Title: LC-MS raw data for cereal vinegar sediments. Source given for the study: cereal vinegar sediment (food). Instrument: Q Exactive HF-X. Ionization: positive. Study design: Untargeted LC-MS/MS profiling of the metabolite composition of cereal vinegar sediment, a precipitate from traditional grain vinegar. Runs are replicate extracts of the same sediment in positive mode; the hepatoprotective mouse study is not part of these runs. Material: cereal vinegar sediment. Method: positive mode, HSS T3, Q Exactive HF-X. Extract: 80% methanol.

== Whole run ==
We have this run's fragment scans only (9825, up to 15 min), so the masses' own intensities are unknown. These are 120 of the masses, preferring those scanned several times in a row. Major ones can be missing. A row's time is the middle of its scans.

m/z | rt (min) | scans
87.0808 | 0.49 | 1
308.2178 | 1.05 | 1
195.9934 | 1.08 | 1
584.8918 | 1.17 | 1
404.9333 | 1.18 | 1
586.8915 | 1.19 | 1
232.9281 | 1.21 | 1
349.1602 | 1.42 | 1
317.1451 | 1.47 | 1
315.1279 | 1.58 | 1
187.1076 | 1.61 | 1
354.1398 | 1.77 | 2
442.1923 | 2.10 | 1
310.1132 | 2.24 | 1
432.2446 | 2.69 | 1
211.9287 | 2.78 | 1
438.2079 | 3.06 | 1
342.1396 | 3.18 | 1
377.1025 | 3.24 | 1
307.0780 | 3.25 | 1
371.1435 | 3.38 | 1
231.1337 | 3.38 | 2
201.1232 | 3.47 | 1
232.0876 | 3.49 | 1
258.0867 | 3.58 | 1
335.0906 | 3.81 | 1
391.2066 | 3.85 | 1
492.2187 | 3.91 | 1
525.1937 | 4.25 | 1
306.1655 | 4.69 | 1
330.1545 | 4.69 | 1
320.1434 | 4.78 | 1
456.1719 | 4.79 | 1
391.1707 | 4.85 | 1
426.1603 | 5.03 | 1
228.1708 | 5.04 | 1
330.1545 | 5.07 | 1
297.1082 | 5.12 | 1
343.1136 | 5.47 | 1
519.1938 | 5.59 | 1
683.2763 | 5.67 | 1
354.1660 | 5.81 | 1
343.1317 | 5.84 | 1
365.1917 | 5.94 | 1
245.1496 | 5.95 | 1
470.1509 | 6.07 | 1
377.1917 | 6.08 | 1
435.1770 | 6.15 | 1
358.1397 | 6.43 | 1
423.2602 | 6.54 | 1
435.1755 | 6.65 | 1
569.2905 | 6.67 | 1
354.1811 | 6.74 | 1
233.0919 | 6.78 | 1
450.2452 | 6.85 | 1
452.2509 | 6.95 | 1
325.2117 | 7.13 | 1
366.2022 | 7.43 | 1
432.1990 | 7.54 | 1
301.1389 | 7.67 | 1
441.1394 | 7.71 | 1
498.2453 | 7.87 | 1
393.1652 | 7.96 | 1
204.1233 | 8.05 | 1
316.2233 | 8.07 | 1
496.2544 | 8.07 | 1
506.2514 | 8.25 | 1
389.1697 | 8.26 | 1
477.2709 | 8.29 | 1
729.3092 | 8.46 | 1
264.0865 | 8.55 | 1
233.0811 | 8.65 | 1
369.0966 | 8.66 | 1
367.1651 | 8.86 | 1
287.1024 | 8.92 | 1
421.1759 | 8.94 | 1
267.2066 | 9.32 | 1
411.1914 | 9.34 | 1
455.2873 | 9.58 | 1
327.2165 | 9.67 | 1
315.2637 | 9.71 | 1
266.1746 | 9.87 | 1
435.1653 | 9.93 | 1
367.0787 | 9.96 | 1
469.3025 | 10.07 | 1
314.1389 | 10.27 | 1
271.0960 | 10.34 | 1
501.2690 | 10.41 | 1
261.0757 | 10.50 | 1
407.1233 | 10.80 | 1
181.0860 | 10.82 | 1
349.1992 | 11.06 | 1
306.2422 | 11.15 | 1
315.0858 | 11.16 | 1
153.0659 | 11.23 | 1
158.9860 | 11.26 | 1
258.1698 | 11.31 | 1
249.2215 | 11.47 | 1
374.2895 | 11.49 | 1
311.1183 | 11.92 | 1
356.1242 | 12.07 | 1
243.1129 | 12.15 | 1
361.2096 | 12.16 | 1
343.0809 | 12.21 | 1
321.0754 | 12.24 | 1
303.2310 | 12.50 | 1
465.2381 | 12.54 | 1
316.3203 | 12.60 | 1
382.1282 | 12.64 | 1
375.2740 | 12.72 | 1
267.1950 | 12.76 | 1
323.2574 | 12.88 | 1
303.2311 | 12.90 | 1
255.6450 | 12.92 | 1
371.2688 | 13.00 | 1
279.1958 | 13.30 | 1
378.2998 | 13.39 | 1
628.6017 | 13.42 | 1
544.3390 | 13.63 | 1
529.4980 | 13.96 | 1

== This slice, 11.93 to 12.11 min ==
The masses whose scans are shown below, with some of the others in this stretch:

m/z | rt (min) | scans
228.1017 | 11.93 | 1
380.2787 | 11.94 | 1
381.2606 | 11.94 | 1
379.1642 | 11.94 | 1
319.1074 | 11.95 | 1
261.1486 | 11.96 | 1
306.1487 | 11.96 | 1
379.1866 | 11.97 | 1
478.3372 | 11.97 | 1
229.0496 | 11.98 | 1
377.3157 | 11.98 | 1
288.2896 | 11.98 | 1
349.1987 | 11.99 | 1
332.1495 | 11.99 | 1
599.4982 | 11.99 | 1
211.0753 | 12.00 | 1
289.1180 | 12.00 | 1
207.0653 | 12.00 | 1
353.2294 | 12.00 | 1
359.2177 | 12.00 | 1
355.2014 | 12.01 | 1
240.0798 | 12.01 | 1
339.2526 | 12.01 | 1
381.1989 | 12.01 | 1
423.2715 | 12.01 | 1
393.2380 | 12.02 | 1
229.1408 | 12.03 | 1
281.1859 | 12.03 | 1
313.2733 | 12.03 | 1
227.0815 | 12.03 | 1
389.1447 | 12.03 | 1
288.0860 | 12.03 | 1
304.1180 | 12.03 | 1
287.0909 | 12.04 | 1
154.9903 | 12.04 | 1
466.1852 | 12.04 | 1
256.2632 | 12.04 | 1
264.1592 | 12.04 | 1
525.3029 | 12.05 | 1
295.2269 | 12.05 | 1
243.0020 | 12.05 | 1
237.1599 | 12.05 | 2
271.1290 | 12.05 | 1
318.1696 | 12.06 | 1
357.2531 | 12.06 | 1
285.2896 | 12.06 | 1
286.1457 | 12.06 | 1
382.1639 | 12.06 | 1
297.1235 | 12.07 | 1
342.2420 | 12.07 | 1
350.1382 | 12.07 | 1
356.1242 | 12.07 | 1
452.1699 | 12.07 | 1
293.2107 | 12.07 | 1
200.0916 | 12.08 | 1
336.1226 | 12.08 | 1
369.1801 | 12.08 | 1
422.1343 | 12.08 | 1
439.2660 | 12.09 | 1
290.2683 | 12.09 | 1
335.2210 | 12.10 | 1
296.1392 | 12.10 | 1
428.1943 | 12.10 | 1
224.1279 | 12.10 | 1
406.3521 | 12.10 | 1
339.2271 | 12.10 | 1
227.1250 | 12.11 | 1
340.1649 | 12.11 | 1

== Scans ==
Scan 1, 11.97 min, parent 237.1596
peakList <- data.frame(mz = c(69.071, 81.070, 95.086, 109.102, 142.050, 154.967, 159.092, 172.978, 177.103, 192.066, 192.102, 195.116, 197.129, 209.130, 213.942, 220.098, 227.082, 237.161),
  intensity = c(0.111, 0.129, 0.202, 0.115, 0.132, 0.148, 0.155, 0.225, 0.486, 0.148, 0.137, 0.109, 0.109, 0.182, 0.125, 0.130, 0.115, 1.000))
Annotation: Tentative composition C13H21N2O2+. (p = 0.68).
Fragment ions: 69.071 C5H9+ (C8H12N2O2 lost) | 81.070 C6H9+ (C7H12N2O2 lost) | 95.086 C7H11+ (C6H10N2O2 lost) | 109.102 C8H13+ (C5H8N2O2 lost) | 159.092 C10H11N2+ | 177.103 C10H13N2O+ (C3H8O lost) | 192.102 C11H14NO2+ (C2H7N lost) | 197.129 C10H17N2O2+ (C3H4 lost) | 209.130 C11H17N2O2+ (C2H4 lost) | 237.161 C13H21N2O2+ precursor

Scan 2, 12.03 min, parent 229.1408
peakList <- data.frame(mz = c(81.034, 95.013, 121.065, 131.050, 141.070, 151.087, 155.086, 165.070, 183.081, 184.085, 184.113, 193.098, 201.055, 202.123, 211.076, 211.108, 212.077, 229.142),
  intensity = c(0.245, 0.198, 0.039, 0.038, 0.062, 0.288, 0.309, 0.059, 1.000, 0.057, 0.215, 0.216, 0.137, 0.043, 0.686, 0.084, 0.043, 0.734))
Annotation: No annotation.

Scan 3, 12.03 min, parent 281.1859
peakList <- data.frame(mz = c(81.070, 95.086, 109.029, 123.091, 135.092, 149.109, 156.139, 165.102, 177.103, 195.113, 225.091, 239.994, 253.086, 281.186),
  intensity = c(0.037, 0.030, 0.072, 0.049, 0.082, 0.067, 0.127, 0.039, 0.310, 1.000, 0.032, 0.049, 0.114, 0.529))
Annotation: Ion formula C15H25N2O3+; adduct and structure open. (p = 0.96).
Fragment ions: 109.029 C6H5O2+ (C9H20N2O lost) | 123.091 C7H11N2+ (C8H14O3 lost) | 135.092 C8H11N2+ (C7H14O3 lost) | 149.109 C9H13N2+ (C6H12O3 lost) | 156.139 C9H18NO+ (C6H7NO2 lost) | 177.103 C10H13N2O+ (C5H12O2 lost) | 195.113 C10H15N2O2+ (C5H10O lost) | 281.186 C15H25N2O3+ precursor

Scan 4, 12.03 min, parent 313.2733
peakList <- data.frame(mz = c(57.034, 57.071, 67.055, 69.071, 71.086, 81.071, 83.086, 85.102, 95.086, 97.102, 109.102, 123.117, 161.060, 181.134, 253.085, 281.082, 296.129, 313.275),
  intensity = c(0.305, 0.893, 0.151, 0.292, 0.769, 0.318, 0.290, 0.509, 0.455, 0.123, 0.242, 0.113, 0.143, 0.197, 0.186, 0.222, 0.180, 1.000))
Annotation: Probably MG 16:0, C19H38O4, as [M+H-H2O]+. (p = 0.81).
Fragment ions: 57.034 C3H5O+ | 57.071 C4H9+ | 67.055 C5H7+ | 69.071 C5H9+ | 71.086 C5H11+ | 81.071 C6H9+ | 83.086 C6H11+ | 85.102 C6H13+ | 95.086 C7H11+ | 97.102 C7H13+ | 109.102 C8H13+ | 123.117 C9H15+ (C10H22O3 lost) | 313.275 C19H37O3+ precursor

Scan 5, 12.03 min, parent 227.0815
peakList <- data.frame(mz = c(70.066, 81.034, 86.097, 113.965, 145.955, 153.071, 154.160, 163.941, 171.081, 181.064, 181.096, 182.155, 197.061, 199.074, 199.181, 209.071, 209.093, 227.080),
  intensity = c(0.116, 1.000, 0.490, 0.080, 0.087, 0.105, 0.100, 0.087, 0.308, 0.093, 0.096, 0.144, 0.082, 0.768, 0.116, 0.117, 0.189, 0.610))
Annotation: Mass differences fit H2O to 209.071. By mass alone: 86.097 C5H12N+, 81.034 C5H5O+. Commonly read as 86.097 (leucine or isoleucine immonium), though other structures fit.

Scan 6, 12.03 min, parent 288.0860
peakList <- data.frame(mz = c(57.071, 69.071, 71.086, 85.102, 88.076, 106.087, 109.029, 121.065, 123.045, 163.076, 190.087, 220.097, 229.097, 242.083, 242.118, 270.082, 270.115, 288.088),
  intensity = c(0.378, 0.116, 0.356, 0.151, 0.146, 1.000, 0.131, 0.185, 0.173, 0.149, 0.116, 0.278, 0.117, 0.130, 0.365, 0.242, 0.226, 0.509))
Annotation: Tentative composition C15H14NO5+.

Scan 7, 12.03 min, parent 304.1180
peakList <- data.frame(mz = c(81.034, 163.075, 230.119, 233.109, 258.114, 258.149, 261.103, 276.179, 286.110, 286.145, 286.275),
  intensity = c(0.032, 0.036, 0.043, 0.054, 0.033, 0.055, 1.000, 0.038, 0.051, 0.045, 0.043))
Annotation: Tentative composition C16H18NO5+. This ion alone may not settle the call. Much of the strong signal is not assigned to this ion.

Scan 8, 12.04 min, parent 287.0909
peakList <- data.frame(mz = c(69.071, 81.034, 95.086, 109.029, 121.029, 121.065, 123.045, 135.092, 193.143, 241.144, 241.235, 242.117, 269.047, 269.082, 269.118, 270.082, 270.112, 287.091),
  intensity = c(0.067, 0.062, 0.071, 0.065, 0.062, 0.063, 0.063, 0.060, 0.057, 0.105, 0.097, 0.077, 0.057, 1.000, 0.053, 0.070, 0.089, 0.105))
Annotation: Likely formula C16H14O5 ([M+H]+, ion C16H15O5+). (p = 0.82).
Fragment ions: 69.071 C5H9+ | 81.034 C5H5O+ | 109.029 C6H5O2+ (C10H10O3 lost) | 121.029 C7H5O2+ (C9H10O3 lost) | 121.065 C8H9O+ (C8H6O4 lost) | 123.045 C7H7O2+ (C9H8O3 lost) | 269.082 C16H13O4+ (H2O lost) | 287.091 C16H15O5+ precursor

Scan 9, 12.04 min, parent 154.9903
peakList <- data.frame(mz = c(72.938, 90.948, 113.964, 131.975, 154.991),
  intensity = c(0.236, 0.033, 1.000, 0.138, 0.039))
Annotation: Likely inorganic or metal-containing ion. (p = 0.80)

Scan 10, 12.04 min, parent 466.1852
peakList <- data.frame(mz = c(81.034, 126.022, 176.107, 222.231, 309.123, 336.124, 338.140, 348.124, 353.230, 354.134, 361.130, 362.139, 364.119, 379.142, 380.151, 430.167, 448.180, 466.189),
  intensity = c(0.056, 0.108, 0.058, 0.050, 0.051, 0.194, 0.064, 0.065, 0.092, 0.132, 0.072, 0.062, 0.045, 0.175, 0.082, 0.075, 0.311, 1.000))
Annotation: Tentative composition C26H28NO7+. (p = 0.58).
Fragment ions: 81.034 C5H5O+ | 309.123 C15H19NO6+• | 336.124 C20H18NO4+ (C6H10O3 lost) | 338.140 C20H20NO4+ (C6H8O3 lost) | 348.124 C21H18NO4+ (C5H10O3 lost) | 361.130 C19H21O7+ (C7H7N lost) | 362.139 C19H22O7+• | 364.119 C21H18NO5+ (C5H10O2 lost) | 379.142 C22H21NO5+• | 380.151 C22H22NO5+ (C4H6O2 lost) | 430.167 C26H24NO5+ (2 H2O lost) | 466.189 C26H28NO7+ precursor

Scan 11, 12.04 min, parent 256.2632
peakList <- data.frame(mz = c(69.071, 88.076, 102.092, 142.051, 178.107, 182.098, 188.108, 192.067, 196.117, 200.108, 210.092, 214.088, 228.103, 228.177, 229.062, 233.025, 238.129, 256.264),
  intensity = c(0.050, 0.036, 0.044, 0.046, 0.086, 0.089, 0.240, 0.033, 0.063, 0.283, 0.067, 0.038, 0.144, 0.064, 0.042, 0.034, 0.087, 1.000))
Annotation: Tentative composition C16H34NO+. This spectrum alone may not be enough to confirm it.

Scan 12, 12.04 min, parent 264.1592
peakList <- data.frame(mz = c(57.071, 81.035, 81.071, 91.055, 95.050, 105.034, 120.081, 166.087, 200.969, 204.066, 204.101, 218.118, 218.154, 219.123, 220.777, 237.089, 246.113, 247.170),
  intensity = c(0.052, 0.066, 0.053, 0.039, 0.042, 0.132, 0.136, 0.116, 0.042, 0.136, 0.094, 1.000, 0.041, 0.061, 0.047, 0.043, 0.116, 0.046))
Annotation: Likely formula C15H21NO3 ([M+H]+, ion C15H22NO3+). (p = 0.83).
Fragment ions: 57.071 C4H9+ | 81.035 C5H5O+ (C10H17NO2 lost) | 81.071 C6H9+ (C9H13NO3 lost) | 95.050 C6H7O+ (C9H15NO2 lost) | 105.034 C7H5O+ (C8H17NO2 lost) | 120.081 C8H10N+ (C7H12O3 lost) | 166.087 C9H12NO2+ (C6H10O lost) | 218.118 C13H16NO2+ (C2H6O lost)

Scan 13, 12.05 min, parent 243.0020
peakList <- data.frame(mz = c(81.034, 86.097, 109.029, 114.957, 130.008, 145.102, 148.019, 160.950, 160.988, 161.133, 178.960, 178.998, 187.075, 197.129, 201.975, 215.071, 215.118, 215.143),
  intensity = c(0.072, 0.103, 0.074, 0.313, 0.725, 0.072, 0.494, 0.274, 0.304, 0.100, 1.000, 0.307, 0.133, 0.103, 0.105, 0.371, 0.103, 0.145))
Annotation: No annotation.

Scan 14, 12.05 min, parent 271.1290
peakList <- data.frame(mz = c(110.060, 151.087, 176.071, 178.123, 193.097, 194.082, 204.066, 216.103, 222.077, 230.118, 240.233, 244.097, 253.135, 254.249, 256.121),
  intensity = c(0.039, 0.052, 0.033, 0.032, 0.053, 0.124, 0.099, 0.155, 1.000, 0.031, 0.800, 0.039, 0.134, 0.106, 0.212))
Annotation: Tentative composition C12H19N2O5+.

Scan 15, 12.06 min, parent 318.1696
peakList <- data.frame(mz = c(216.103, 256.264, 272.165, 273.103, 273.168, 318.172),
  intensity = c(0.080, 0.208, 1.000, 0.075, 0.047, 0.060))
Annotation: Tentative composition C18H24NO4+. This ion alone may not settle the call. (p = 0.64).
Fragment ions: 216.103 C13H14NO2+ (C5H10O2 lost) | 272.165 C17H22NO2+ (CH2O2 lost) | 318.172 C18H24NO4+ precursor

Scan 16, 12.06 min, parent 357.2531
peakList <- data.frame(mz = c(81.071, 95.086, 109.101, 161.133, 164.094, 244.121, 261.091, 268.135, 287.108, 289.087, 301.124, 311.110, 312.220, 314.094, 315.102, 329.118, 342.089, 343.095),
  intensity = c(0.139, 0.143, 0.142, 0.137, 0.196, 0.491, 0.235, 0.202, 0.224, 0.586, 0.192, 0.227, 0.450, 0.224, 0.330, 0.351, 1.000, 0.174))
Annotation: By mass alone: 161.133 C12H17+, 109.101 C8H13+, 95.086 C7H11+, 81.071 C6H9+.

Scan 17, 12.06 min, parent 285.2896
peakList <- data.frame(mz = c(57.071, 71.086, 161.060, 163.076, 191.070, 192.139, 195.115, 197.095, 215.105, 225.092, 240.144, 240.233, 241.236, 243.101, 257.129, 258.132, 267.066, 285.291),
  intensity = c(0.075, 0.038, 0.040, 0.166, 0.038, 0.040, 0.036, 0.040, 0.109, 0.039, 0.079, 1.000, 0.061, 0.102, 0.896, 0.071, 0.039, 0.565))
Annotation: Likely formula C17H36N2O ([M+H]+, ion C17H37N2O+).

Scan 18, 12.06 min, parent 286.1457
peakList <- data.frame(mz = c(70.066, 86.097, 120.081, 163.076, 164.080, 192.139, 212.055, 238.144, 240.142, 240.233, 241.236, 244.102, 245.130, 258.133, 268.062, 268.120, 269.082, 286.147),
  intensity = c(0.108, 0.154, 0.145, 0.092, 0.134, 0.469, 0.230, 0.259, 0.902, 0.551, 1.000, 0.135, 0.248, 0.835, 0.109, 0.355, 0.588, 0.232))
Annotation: Mass differences fit CH2O2 to 240.142, CH4S to 238.144. By mass alone: 120.081 C8H10N+, 86.097 C5H12N+, 70.066 C4H8N+. Commonly read as 86.097 (leucine or isoleucine immonium), though other structures fit.

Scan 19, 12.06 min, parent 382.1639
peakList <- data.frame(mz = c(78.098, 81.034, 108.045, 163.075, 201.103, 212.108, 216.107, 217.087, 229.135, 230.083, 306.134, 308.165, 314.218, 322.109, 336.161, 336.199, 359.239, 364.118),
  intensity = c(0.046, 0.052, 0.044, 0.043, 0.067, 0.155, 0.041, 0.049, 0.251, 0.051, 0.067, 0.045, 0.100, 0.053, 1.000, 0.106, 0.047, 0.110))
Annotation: Mass differences fit CH2O2 to 336.161. By mass alone: 81.034 C5H5O+.

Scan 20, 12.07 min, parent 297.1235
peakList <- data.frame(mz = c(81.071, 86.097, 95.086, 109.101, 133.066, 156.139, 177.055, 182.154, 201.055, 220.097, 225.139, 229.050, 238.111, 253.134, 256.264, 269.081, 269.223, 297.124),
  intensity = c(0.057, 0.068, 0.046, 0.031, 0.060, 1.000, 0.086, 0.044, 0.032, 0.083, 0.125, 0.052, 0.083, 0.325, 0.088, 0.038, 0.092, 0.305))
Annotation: Ion formula C17H17N2O3+; adduct and structure open. This ion alone may not settle the call.

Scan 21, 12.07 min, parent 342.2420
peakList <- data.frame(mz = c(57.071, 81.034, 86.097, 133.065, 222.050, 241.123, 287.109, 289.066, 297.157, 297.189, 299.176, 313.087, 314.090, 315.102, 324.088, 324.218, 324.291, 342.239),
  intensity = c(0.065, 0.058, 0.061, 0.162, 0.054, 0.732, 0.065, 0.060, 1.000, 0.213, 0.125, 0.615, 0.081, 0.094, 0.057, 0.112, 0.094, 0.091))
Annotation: By mass alone: 86.097 C5H12N+, 81.034 C5H5O+.

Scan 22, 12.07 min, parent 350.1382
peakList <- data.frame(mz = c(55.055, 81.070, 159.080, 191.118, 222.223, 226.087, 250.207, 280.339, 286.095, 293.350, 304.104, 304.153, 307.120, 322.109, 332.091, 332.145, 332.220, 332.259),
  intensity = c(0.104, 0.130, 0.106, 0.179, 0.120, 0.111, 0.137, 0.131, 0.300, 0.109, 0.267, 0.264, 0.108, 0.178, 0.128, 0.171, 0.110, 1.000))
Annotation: Mass differences fit C2H4 to 322.109. By mass alone: 81.070 C6H9+, 55.055 C4H7+.

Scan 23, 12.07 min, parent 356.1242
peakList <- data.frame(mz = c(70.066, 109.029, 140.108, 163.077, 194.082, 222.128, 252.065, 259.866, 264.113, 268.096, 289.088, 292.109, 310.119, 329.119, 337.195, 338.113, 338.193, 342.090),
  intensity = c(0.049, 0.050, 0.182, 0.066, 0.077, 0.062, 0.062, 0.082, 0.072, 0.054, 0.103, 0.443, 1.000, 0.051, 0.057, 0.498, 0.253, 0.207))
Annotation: Mass differences fit CH2O2 + H2O to 292.109. By mass alone: 140.108 C8H14NO+, 109.029 C6H5O2+.

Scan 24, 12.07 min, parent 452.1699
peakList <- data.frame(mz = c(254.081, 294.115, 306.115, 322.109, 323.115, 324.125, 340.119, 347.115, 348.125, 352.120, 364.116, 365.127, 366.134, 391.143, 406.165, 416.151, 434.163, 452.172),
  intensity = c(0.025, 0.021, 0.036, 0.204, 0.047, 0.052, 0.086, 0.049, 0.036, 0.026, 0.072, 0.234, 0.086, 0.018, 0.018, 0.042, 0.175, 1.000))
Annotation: Ion formula C25H26NO7+; adduct and structure open. (p = 0.93).
Fragment ions: 254.081 C15H12NO3+ (C10H14O4 lost) | 294.115 C18H16NO3+ (C7H10O4 lost) | 306.115 C19H16NO3+ (C6H10O4 lost) | 322.109 C19H16NO4+ (C6H10O3 lost) | 323.115 C19H17NO4+• | 324.125 C19H18NO4+ (C6H8O3 lost) | 340.119 C19H18NO5+ (C6H8O2 lost) | 347.115 C18H19O7+ (C7H7N lost) | 348.125 C21H18NO4+ (C4H8O3 lost) | 352.120 C20H18NO5+ (C5H8O2 lost) | 365.127 C21H19NO5+• | 406.165 C24H24NO5+ (CH2O2 lost) | 416.151 C25H22NO5+ (2 H2O lost) | 434.163 C25H24NO6+ (H2O lost) | 452.172 C25H26NO7+ precursor

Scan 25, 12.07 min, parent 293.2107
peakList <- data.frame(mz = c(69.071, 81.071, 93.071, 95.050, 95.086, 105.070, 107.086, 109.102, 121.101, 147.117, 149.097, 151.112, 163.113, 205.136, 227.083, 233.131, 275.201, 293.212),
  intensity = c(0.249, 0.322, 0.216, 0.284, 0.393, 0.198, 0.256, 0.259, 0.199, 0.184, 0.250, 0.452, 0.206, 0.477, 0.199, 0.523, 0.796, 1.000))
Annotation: Ion formula C18H29O3+; adduct and structure open. (p = 1.00).
Fragment ions: 69.071 C5H9+ | 81.071 C6H9+ | 93.071 C7H9+ | 95.050 C6H7O+ (C12H22O2 lost) | 95.086 C7H11+ (C11H18O3 lost) | 105.070 C8H9+ (C10H20O3 lost) | 107.086 C8H11+ (C10H18O3 lost) | 109.102 C8H13+ (C10H16O3 lost) | 121.101 C9H13+ (C9H16O3 lost) | 147.117 C11H15+ (C7H14O3 lost) | 149.097 C10H13O+ (C8H16O2 lost) | 151.112 C10H15O+ (C8H14O2 lost) | 163.113 C11H15O+ (C7H14O2 lost) | 275.201 C18H27O2+ (H2O lost) | 293.212 C18H29O3+ precursor

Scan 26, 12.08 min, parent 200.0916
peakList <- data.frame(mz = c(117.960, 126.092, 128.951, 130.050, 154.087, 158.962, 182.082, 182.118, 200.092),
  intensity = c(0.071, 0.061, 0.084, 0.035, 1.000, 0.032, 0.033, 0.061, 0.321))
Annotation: Ion formula C9H14NO4+; adduct and structure open. (p = 0.99).
Fragment ions: 126.092 C7H12NO+ (C2H2O3 lost) | 154.087 C8H12NO2+ (CH2O2 lost) | 200.092 C9H14NO4+ precursor

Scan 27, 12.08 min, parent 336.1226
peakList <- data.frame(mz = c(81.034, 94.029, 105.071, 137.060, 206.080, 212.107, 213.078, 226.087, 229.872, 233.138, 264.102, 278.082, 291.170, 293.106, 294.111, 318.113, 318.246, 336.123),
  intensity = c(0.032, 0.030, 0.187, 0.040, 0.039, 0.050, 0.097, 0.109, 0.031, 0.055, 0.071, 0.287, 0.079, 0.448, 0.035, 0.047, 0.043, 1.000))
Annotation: Tentative composition C20H18NO4+. (p = 0.65).
Fragment ions: 81.034 C5H5O+ | 94.029 C5H4NO+ | 105.071 C8H9+ | 137.060 C8H9O2+ (C12H9NO2 lost) | 212.107 C14H14NO+ (C6H4O3 lost) | 213.078 C13H11NO2+• | 226.087 C14H12NO2+ (C6H6O2 lost) | 278.082 C17H12NO3+ (C3H6O lost) | 293.106 C18H15NO3+• | 318.113 C20H16NO3+ (H2O lost) | 336.123 C20H18NO4+ precursor

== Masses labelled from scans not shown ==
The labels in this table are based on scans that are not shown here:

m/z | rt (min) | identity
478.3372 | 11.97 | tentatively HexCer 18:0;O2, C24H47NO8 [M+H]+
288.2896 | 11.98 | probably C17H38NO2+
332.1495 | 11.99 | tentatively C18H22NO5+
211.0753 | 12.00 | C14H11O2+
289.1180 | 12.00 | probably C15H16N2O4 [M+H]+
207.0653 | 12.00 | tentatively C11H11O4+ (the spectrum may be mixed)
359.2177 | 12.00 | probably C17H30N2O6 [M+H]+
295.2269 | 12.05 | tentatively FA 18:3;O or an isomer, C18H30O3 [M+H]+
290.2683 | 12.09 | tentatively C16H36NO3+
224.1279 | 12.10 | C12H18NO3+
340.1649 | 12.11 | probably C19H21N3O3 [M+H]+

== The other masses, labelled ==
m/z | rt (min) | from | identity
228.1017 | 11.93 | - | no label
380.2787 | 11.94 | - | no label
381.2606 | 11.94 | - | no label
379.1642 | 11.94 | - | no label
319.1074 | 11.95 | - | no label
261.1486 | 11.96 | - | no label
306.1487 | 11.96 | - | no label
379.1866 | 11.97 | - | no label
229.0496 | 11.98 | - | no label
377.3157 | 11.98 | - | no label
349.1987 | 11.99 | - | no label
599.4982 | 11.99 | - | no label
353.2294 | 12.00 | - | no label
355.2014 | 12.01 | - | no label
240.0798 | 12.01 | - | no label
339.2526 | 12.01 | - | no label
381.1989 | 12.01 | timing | probably [M+Na]+ of the molecule that gives 359.2177 (C17H30N2O6)
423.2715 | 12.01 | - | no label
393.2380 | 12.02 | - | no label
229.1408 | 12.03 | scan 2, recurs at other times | no label (perhaps background, or a peak's tail)
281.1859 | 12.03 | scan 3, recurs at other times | C15H25N2O3+ (perhaps background, or a peak's tail)
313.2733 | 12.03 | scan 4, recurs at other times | likely MG 16:0, C19H38O4 [M+H-H2O]+ (perhaps background, or a peak's tail)
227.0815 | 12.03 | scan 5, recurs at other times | no label (perhaps background, or a peak's tail)
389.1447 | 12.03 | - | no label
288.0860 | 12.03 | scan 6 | tentatively C15H14NO5+
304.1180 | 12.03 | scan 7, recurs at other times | tentatively C16H18NO5+ (the spectrum may be mixed) (perhaps background, or a peak's tail)
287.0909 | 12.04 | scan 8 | probably C16H14O5 [M+H]+
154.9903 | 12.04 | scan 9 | probably an inorganic or metal-containing ion
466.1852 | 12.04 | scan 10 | tentatively C26H28NO7+
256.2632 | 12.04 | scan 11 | tentatively C16H34NO+
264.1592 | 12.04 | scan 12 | probably C15H21NO3 [M+H]+
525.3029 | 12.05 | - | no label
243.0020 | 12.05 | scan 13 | no label
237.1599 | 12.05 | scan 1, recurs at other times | tentatively C13H21N2O2+ (perhaps background, or a peak's tail)
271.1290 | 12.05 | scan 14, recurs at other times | tentatively C12H19N2O5+ (perhaps background, or a peak's tail)
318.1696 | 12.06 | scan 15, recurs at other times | tentatively C18H24NO4+ (perhaps background, or a peak's tail)
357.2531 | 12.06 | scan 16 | no label
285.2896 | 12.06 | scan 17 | probably C17H36N2O [M+H]+
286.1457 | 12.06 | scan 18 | no label
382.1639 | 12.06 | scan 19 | no label
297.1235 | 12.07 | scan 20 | probably C17H17N2O3+
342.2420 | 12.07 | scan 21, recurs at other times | no label (perhaps background, or a peak's tail)
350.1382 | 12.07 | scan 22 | no label
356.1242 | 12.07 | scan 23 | no label
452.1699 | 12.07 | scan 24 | C25H26NO7+
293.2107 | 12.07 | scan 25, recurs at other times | C18H29O3+ (perhaps background, or a peak's tail)
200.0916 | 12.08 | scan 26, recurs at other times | C9H14NO4+ (perhaps background, or a peak's tail)
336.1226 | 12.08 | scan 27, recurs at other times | tentatively C20H18NO4+ (perhaps background, or a peak's tail)
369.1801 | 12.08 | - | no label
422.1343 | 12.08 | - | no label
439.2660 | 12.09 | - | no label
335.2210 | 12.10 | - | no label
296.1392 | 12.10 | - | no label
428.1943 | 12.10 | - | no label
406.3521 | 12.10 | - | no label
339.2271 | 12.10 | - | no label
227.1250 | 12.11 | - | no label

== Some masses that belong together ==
- At 12.00 min, 2 masses probably come from one molecule, C17H30N2O6: 359.2177 [M+H]+ and 381.1989 [M+Na]+.